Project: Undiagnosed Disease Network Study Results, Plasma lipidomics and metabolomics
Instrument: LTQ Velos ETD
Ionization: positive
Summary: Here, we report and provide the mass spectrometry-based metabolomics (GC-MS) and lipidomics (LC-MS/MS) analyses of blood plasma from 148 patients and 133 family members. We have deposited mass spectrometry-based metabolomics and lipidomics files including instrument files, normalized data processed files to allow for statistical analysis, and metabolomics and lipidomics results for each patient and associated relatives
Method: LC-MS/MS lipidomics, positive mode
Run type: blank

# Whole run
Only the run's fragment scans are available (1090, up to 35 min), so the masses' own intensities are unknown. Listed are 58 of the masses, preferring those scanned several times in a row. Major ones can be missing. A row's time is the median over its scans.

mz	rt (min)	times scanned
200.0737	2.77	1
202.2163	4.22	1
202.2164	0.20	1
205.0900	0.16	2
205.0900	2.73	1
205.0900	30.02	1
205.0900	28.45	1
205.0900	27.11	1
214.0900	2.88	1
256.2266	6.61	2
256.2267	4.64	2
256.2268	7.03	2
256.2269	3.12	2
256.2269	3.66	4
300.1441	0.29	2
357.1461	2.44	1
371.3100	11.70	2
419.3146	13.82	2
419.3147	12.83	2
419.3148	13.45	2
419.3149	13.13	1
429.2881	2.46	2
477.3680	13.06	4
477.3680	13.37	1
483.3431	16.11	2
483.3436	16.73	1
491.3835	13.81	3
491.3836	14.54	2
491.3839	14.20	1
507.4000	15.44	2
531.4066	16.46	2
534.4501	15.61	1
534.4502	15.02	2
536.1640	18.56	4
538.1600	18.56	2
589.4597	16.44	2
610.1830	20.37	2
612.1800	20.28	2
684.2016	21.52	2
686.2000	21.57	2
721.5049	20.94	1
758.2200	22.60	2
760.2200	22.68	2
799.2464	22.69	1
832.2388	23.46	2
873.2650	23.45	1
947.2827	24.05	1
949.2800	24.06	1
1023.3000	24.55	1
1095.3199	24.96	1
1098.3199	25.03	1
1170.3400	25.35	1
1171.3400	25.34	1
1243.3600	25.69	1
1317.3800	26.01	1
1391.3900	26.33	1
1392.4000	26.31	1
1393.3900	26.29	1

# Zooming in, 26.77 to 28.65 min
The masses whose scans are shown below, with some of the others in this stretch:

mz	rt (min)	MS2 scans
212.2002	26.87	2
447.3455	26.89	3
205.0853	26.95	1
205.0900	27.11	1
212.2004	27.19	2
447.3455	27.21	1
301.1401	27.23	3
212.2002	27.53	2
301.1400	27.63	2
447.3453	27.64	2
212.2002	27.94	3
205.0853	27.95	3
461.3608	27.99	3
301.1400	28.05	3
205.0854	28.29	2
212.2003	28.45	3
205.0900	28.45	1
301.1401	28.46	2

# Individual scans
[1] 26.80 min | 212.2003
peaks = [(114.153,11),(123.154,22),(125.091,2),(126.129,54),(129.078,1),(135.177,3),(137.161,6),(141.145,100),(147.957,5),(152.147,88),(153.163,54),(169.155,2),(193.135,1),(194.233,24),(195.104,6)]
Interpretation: Best ion formula, uncertain: C13H26NO+. Much of the strong signal is not assigned to this ion.

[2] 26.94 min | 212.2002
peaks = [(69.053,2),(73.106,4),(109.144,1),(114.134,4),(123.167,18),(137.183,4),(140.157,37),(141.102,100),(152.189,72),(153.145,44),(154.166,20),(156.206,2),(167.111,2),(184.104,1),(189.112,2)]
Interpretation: Best ion formula, uncertain: C13H26NO+. Much of the strong signal is not assigned to this ion.

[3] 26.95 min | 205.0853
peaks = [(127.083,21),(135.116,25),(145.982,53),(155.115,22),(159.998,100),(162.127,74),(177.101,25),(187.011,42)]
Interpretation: Best ion formula, uncertain: C12H13O3+. This scan alone may not settle the call.

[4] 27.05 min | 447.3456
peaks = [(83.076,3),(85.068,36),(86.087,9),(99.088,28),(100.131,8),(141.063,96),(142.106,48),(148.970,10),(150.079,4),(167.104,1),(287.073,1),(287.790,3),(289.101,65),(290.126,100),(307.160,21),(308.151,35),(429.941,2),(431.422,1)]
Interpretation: Best ion formula, uncertain: C28H47O4+. This scan alone may not settle the call. Much of the strong signal is not assigned to this ion.

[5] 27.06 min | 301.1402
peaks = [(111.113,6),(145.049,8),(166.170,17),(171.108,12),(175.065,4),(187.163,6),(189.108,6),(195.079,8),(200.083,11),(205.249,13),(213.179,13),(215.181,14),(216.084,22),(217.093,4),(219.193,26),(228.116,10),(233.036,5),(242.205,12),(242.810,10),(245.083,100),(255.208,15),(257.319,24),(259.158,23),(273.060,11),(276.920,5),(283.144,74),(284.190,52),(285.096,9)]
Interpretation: Composition C16H22NaO4+; not identified further. This ion alone may not settle the call. Much of the strong signal is not assigned to this ion.

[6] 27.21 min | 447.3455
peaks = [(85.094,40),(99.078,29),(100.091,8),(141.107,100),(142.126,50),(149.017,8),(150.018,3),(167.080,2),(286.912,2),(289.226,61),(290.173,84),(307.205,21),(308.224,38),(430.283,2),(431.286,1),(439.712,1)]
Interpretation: Best ion formula, uncertain: C28H47O4+. This scan alone may not settle the call. Much of the strong signal is not assigned to this ion.

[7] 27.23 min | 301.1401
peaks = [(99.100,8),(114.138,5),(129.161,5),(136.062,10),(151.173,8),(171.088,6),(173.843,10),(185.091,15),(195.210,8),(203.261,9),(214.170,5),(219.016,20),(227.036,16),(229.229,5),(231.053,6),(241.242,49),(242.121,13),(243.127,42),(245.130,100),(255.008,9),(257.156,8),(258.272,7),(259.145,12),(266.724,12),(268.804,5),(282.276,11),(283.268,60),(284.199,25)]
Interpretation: Composition C16H22NaO4+; not identified further. This ion alone may not settle the call.

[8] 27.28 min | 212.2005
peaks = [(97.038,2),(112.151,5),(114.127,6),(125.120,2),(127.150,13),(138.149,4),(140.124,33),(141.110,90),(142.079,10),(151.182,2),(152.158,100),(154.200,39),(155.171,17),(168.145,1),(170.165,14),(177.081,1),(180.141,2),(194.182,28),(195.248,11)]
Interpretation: Best ion formula, uncertain: C13H26NO+. This scan alone may not settle the call. Much of the strong signal is not assigned to this ion.

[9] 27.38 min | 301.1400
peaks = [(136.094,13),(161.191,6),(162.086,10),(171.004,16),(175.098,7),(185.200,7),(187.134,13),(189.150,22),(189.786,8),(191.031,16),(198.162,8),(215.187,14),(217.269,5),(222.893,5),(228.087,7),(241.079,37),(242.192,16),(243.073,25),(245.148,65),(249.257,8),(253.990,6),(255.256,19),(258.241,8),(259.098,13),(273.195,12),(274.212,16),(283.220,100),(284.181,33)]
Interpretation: Composition C16H22NaO4+; not identified further. This ion alone may not settle the call. Much of the strong signal is not assigned to this ion.

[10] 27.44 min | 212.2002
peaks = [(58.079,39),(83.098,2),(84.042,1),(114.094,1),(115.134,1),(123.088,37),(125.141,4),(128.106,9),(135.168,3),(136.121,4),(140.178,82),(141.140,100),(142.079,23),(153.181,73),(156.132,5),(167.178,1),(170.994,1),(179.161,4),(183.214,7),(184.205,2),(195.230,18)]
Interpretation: Best ion formula, uncertain: C13H26NO+. This scan alone may not settle the call. Much of the strong signal is not assigned to this ion.

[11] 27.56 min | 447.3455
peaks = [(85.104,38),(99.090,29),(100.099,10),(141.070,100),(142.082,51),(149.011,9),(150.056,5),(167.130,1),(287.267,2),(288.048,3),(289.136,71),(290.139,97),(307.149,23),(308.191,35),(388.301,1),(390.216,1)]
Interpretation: Best ion formula, uncertain: C28H47O4+. Much of the strong signal is not assigned to this ion.

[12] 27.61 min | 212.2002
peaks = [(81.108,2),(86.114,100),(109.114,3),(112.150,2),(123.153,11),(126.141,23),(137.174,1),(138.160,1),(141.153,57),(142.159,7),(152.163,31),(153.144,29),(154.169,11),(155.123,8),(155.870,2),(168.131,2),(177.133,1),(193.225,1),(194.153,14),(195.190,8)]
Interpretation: Best ion formula, uncertain: C13H26NO+. This scan alone may not settle the call. Much of the strong signal is not assigned to this ion.

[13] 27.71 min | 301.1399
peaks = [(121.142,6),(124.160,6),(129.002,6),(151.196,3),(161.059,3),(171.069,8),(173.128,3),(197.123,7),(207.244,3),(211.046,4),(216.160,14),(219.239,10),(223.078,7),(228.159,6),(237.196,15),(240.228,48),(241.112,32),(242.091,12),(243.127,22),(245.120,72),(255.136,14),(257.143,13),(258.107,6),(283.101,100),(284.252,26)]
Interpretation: Best ion formula, uncertain: C16H22NaO4+. This scan alone may not settle the call. Much of the strong signal is not assigned to this ion.

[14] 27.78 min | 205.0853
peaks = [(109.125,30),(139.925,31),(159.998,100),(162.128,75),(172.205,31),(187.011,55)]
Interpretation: Best ion formula, uncertain: C12H13O3+. This scan alone may not settle the call.

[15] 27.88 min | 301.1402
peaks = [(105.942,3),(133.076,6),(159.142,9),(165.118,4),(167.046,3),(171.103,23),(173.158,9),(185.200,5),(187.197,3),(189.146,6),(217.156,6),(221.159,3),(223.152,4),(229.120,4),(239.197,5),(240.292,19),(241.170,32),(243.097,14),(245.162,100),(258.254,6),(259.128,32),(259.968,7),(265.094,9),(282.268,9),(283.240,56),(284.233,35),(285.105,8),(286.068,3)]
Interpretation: Best ion formula, uncertain: C16H22NaO4+. This scan alone may not settle the call.

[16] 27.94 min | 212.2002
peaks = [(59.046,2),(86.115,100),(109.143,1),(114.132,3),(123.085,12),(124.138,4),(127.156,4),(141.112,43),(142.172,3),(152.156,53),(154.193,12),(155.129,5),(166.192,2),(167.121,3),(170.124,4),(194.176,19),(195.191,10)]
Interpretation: Best ion formula, uncertain: C13H26NO+. This scan alone may not settle the call. Much of the strong signal is not assigned to this ion.

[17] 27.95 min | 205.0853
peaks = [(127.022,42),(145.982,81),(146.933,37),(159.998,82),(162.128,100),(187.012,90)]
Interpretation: Composition C12H13O3+; not identified further. This scan alone may not settle the call.

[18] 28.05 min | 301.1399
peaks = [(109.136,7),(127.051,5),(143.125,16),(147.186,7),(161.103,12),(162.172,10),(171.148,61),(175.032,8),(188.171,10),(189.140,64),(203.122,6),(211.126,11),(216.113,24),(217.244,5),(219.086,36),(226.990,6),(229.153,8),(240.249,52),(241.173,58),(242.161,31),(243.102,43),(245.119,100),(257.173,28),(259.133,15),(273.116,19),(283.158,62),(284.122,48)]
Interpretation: Best ion formula, uncertain: C16H22NaO4+. This scan alone may not settle the call.

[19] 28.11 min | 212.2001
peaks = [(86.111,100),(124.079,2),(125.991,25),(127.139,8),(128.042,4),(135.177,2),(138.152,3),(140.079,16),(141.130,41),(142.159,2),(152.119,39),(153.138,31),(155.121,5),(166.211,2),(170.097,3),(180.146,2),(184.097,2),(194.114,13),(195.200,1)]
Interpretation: Best ion formula, uncertain: C13H26NO+. Much of the strong signal is not assigned to this ion.

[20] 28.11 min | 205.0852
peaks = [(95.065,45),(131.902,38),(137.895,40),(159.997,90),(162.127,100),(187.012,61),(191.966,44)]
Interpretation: Best ion formula, uncertain: C12H13O3+. This scan alone may not settle the call.

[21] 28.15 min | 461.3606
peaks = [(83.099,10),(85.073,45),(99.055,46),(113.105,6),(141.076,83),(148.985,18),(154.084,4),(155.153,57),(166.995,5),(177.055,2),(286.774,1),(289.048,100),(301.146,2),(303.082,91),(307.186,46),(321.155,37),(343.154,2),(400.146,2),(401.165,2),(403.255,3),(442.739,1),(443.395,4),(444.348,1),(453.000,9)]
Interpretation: Unknown.

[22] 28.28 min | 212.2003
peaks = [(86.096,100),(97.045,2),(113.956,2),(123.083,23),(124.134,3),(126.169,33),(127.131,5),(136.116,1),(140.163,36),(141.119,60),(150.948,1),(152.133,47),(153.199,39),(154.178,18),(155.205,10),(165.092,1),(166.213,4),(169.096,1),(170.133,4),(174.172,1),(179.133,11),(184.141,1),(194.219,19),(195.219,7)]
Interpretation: Best ion formula, uncertain: C13H26NO+. Much of the strong signal is not assigned to this ion.

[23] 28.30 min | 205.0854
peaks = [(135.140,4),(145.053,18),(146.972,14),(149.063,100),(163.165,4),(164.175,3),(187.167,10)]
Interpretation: Composition C12H13O3+; not identified further. This scan alone may not settle the call. Much of the strong signal is not assigned to this ion.

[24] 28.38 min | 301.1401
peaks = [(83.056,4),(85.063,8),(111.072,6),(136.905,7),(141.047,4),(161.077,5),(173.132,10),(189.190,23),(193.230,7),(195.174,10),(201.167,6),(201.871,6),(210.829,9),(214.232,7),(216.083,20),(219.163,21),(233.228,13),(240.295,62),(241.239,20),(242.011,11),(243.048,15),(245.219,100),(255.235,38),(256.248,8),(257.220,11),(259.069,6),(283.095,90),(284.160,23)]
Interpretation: Best ion formula, uncertain: C16H22NaO4+. This scan alone may not settle the call. Much of the strong signal is not assigned to this ion.

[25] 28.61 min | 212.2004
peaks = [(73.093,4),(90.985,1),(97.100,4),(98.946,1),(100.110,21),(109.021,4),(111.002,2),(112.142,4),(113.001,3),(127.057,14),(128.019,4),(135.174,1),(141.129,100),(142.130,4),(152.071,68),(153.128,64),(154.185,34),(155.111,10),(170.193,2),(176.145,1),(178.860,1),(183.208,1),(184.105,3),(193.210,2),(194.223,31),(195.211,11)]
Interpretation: Best ion formula, uncertain: C13H26NO+. Much of the strong signal is not assigned to this ion.

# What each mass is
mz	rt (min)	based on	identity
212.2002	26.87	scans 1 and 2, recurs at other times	tentatively C13H26NO+ (the spectrum may be mixed) (perhaps background, or a peak's tail)
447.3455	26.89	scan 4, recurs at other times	tentatively C28H47O4+ (the spectrum may be mixed) (perhaps background, or a peak's tail)
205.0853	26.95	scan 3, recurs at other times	tentatively C12H13O3+ (perhaps background, or a peak's tail)
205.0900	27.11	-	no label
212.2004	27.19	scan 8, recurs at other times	tentatively C13H26NO+ (the spectrum may be mixed) (perhaps background, or a peak's tail)
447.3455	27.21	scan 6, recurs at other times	tentatively C28H47O4+ (the spectrum may be mixed) (perhaps background, or a peak's tail)
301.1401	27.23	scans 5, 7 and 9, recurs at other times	probably C16H22NaO4+ (the spectrum may be mixed) (perhaps background, or a peak's tail)
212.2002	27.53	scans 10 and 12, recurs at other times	tentatively C13H26NO+ (the spectrum may be mixed) (perhaps background, or a peak's tail)
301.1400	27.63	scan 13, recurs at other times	tentatively C16H22NaO4+ (the spectrum may be mixed) (perhaps background, or a peak's tail)
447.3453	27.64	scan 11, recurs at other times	tentatively C28H47O4+ (the spectrum may be mixed) (perhaps background, or a peak's tail)
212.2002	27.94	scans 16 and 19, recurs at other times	tentatively C13H26NO+ (the spectrum may be mixed) (perhaps background, or a peak's tail)
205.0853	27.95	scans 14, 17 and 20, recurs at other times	tentatively C12H13O3+ (perhaps background, or a peak's tail)
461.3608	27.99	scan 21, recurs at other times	no label (perhaps background, or a peak's tail)
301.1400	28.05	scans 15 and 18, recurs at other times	tentatively C16H22NaO4+ (perhaps background, or a peak's tail)
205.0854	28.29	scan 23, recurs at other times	probably C12H13O3+ (the spectrum may be mixed) (perhaps background, or a peak's tail)
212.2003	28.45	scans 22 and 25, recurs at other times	tentatively C13H26NO+ (the spectrum may be mixed) (perhaps background, or a peak's tail)
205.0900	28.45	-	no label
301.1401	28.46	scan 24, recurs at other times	tentatively C16H22NaO4+ (the spectrum may be mixed) (perhaps background, or a peak's tail)